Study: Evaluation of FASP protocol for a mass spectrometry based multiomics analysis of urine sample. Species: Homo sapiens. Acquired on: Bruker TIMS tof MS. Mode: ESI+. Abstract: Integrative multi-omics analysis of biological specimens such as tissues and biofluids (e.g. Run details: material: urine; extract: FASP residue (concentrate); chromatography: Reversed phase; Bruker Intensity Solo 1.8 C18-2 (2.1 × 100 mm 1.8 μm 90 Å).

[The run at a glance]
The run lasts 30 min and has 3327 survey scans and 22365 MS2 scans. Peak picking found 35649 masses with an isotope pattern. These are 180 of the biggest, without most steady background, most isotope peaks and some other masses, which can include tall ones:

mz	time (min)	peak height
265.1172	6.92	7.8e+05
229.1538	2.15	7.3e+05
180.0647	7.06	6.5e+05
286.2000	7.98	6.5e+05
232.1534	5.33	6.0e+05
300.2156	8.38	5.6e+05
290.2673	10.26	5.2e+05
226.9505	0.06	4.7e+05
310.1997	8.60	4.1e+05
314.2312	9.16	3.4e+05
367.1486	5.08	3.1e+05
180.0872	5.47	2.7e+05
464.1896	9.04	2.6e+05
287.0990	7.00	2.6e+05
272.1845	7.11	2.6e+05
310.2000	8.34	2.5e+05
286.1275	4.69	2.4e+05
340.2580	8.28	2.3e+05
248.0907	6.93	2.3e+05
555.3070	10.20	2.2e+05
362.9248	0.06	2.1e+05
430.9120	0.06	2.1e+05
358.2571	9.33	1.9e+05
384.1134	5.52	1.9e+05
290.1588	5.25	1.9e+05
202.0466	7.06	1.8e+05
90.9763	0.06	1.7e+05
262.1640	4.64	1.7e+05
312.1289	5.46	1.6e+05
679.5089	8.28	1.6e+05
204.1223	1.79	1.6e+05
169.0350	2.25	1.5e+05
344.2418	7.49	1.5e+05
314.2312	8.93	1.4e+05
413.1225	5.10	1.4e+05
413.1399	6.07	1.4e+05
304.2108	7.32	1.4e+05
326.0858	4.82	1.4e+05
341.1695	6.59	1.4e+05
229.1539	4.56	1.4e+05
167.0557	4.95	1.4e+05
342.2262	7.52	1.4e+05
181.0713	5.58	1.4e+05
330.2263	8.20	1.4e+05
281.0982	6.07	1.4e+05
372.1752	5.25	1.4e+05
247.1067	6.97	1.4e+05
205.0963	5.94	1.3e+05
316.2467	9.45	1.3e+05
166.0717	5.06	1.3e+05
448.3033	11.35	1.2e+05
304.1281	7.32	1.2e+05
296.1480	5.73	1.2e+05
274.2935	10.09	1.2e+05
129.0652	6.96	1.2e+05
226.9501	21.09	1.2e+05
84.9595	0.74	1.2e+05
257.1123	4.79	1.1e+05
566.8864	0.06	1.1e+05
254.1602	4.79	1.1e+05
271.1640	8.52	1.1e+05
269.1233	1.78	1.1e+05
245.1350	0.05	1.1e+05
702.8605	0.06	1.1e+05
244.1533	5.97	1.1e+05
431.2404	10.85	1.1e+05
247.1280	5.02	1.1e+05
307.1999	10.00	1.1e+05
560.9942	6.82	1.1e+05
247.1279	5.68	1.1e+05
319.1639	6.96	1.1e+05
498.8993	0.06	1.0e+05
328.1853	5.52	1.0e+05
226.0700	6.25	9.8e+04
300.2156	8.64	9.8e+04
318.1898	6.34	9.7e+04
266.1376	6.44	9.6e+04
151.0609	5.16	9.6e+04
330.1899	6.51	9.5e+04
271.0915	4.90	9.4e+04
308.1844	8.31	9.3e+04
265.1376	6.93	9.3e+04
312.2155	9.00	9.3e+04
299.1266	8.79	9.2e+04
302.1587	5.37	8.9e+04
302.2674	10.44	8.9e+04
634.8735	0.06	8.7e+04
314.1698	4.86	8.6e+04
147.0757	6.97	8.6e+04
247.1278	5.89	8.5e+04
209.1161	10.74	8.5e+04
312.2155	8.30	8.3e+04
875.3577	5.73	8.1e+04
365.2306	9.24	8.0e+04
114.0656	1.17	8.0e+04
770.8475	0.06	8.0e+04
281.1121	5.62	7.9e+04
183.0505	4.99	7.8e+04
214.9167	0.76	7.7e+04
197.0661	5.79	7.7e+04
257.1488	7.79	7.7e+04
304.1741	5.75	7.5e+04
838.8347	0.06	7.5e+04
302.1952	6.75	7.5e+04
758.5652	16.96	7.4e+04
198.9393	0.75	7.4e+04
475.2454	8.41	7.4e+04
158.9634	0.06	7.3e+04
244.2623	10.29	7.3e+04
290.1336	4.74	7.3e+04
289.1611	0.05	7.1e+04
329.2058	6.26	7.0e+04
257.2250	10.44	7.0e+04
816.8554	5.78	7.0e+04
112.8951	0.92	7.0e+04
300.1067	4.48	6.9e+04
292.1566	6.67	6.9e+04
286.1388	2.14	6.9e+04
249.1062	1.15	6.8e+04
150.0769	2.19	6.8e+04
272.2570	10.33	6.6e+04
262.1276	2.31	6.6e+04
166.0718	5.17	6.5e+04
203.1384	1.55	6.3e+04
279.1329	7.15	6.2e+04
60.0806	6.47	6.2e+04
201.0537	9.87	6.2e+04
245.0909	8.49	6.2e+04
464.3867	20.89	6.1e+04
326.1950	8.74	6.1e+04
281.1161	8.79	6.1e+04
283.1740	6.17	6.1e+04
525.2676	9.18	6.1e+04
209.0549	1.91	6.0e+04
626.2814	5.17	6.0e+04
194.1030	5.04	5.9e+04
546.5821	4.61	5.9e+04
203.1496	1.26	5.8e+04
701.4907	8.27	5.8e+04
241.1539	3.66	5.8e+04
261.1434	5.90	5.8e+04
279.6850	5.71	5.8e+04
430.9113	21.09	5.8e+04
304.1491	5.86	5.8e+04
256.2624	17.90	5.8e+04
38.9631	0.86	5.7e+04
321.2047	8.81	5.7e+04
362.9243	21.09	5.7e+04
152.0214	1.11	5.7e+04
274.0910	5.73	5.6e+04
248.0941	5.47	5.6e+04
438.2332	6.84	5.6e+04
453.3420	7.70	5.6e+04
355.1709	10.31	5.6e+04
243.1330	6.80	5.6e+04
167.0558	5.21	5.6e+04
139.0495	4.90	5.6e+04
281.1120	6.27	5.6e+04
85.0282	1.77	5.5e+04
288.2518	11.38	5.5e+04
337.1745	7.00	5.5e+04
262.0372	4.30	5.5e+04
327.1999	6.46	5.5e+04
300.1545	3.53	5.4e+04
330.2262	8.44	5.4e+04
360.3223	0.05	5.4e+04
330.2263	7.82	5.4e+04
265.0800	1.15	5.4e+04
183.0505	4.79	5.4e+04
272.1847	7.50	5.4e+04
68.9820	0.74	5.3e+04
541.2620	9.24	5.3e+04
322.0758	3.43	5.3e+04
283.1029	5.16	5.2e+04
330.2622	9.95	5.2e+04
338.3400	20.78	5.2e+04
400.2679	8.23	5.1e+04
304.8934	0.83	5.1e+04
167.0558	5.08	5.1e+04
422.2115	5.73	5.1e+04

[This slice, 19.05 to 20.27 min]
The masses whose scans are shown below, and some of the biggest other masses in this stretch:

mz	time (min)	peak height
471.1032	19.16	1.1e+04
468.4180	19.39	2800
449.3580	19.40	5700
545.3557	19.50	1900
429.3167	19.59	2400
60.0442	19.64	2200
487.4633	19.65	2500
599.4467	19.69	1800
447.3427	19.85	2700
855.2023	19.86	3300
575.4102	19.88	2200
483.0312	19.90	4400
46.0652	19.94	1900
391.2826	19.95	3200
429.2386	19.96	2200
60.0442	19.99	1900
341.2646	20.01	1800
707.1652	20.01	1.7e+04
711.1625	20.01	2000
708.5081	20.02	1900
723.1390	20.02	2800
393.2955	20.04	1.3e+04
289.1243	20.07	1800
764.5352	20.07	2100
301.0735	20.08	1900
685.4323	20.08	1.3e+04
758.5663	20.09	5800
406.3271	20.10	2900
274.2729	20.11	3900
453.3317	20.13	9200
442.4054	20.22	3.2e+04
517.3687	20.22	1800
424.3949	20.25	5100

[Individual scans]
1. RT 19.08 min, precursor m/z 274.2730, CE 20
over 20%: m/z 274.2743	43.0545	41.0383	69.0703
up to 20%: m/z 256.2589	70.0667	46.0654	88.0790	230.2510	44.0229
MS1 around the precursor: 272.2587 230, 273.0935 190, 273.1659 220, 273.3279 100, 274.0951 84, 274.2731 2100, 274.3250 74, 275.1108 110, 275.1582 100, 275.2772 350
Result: Ion formula C16H36NO2+; adduct and structure open.
Possible structures (probability): Lauryldiethanolamine, CCCCCCCCCCCCN(CCO)CCO as [M+H]+: 0.45 | Palmitic acid, CCCCCCCCCCCCCCCC(=O)O as [M+NH4]+: 0.09 | other: 0.46
Peak formulas, by exact mass: m/z 274.2743 C16H36NO2+ precursor | m/z 69.0703 C5H9+ | m/z 46.0654 C2H8N+ | m/z 43.0545 C3H7+ | m/z 41.0383 C3H5+

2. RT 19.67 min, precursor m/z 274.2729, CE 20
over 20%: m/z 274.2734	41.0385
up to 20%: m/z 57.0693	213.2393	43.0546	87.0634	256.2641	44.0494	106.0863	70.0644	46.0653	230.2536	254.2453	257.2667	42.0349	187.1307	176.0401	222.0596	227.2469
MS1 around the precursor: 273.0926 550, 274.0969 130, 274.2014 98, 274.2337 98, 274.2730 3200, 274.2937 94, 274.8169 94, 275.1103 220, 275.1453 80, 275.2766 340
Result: Ion formula C16H36NO2+; adduct and structure open.
Peak formulas, by exact mass: m/z 274.2734 C16H36NO2+ precursor | m/z 106.0863 C4H12NO2+ | m/z 70.0644 C4H8N+ | m/z 57.0693 C4H9+ | m/z 46.0653 C2H8N+ | m/z 44.0494 C2H6N+ | m/z 43.0546 C3H7+ | m/z 41.0385 C3H5+

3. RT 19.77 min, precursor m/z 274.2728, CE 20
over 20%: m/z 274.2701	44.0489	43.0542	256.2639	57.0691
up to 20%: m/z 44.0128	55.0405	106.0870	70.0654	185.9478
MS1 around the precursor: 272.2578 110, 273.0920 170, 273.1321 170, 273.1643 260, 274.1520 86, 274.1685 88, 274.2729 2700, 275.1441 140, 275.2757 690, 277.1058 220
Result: Low-mass fragments fit 70.0654 C4H8N+, 57.0691 C4H9+, 44.0489 C2H6N+, 43.0542 C3H7+. Formula: undetermined. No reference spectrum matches.

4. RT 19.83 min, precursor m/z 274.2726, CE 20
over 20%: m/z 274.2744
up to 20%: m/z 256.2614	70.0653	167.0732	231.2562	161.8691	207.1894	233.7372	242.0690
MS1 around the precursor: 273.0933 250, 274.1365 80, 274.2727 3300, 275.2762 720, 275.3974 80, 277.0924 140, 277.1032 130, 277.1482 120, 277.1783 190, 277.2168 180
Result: Ion formula C16H36NO2+; adduct and structure open.

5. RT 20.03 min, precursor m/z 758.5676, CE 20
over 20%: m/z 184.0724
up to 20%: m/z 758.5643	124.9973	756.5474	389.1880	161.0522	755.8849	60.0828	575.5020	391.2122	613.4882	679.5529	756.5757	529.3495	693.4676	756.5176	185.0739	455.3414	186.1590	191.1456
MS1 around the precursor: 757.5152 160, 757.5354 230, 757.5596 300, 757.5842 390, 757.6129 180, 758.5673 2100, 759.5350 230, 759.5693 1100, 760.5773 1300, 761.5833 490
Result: Lipid: PC 34:2 (C42H80NO8P, [M+H]+).
Peak formulas, by exact mass: m/z 758.5643 C42H81NO8P+ precursor | m/z 184.0724 C5H15NO4P+

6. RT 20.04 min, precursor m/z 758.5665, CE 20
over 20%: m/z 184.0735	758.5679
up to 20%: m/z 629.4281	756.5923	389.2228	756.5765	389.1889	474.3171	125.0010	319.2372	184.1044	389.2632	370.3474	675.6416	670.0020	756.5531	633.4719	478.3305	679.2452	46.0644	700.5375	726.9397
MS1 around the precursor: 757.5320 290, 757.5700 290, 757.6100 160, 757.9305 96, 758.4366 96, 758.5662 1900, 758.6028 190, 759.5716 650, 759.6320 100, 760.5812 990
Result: phosphatidylcholine; PC 34:2; C42H80NO8P; [M+H]+.
Peak formulas, by exact mass: m/z 758.5679 C42H81NO8P+ precursor | m/z 474.3171 C21H49NO8P+ | m/z 389.2228 C23H34O3P+ | m/z 319.2372 C17H36O3P+ | m/z 184.0735 C5H15NO4P+

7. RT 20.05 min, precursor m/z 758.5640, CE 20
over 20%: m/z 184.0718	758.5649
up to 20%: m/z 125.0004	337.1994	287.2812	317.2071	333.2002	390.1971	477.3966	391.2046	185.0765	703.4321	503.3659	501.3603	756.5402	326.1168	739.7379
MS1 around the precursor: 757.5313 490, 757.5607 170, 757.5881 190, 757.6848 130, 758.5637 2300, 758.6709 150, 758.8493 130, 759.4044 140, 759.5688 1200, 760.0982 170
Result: Level 3: PC 34:2 | C42H80NO8P | [M+H]+.
Peak formulas, by exact mass: m/z 758.5649 C42H81NO8P+ precursor | m/z 337.1994 C19H29O5+ | m/z 184.0718 C5H15NO4P+

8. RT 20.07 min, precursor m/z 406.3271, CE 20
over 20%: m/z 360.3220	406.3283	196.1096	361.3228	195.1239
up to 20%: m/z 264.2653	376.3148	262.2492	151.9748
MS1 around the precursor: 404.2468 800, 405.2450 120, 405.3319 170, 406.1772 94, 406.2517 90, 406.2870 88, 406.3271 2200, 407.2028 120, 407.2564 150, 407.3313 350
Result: Ion formula probably C23H45NNaO3+. This ion alone may not settle the call.
Peak formulas, by exact mass: m/z 406.3283 C23H45NNaO3+ precursor | m/z 360.3220 C22H43NNaO+ (CH2O2 lost) | m/z 264.2653 C16H35NNa+ | m/z 262.2492 C16H33NNa+

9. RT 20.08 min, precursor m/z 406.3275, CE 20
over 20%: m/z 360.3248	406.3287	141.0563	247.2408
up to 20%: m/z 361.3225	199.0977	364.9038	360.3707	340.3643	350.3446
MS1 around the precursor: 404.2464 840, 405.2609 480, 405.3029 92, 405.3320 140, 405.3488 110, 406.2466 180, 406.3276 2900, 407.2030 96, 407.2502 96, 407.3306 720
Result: Ion formula probably C23H45NNaO3+. This ion alone may not settle the call.

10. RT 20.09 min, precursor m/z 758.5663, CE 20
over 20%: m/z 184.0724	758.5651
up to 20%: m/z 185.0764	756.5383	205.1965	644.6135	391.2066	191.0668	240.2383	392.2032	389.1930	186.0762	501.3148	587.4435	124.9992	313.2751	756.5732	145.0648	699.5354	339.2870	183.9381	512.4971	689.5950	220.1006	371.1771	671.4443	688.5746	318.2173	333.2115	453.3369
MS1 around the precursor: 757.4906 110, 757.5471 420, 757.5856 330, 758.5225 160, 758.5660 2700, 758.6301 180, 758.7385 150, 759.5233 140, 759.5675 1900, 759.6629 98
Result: PC 34:2, C42H80NO8P, [M+H]+; phosphatidylcholine by its class-specific fragments. Only the total of carbons and double bonds is known.
Peak formulas, by exact mass: m/z 758.5651 C42H81NO8P+ precursor | m/z 587.4435 C33H64O6P+ | m/z 339.2870 C21H39O3+ | m/z 184.0724 C5H15NO4P+ | m/z 145.0648 C10H9O+ | m/z 124.9992 C2H6O4P+

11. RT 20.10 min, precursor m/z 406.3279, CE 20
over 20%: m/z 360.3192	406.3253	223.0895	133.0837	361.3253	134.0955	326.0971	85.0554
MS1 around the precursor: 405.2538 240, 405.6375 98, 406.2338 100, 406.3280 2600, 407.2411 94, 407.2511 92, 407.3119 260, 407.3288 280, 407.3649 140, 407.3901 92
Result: Ion formula probably C23H45NNaO3+. This ion alone may not settle the call.

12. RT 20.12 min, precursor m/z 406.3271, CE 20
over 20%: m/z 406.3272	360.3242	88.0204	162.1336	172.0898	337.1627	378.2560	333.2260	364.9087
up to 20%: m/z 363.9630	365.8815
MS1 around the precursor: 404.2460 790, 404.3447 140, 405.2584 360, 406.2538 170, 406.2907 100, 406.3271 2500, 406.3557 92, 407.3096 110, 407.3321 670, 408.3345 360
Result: Ion formula probably C23H45NNaO3+. This ion alone may not settle the call.

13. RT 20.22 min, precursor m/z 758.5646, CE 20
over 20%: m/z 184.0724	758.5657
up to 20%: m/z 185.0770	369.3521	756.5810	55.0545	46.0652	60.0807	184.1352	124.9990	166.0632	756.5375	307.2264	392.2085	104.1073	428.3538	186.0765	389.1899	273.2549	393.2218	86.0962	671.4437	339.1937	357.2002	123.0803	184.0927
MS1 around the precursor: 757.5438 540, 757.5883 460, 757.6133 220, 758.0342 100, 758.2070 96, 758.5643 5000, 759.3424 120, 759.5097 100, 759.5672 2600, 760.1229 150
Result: phosphatidylcholine; PC 34:2; C42H80NO8P; [M+H]+. Only the total of carbons and double bonds is known.
Peak formulas, by exact mass: m/z 758.5657 C42H81NO8P+ precursor | m/z 184.0724 C5H15NO4P+

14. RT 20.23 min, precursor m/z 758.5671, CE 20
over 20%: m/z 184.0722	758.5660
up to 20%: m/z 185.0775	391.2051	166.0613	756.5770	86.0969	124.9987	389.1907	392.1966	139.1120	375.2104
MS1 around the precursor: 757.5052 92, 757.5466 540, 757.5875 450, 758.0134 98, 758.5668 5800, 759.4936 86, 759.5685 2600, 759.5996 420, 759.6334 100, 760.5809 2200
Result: Fragments are those of a phosphatidylcholine. Mass fits PC 34:2, C42H80NO8P, as [M+H]+. Only the total of carbons and double bonds is known.
Peak formulas, by exact mass: m/z 758.5660 C42H81NO8P+ precursor | m/z 184.0722 C5H15NO4P+

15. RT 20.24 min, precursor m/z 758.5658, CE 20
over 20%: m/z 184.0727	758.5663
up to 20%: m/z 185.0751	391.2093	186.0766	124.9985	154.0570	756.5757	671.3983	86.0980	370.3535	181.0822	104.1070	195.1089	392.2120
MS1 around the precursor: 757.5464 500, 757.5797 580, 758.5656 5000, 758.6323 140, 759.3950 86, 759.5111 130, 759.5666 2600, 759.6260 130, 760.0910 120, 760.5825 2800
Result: [M+H]+ of PC 34:2, C42H80NO8P (rule-based lipid annotation). Only the total of carbons and double bonds is known.
Peak formulas, by exact mass: m/z 758.5663 C42H81NO8P+ precursor | m/z 184.0727 C5H15NO4P+

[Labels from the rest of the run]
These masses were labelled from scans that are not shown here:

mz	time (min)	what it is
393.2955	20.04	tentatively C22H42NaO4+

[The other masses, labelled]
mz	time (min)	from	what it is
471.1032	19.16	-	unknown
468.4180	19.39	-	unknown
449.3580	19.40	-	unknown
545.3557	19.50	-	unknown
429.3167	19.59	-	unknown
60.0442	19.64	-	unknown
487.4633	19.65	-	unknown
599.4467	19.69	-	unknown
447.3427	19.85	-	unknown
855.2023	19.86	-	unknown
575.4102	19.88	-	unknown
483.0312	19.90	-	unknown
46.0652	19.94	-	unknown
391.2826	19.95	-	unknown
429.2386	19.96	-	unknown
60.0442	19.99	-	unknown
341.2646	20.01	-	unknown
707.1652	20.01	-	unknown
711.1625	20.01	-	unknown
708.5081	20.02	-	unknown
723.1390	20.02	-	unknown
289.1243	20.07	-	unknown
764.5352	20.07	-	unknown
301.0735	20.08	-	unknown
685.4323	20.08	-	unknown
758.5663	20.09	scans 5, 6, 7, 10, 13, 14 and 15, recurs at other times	PC 34:2, C42H80NO8P [M+H]+ (perhaps background, or a peak's tail)
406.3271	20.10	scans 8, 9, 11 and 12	tentatively C23H45NNaO3+
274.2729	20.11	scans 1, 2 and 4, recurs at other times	C16H36NO2+ (perhaps background, or a peak's tail)
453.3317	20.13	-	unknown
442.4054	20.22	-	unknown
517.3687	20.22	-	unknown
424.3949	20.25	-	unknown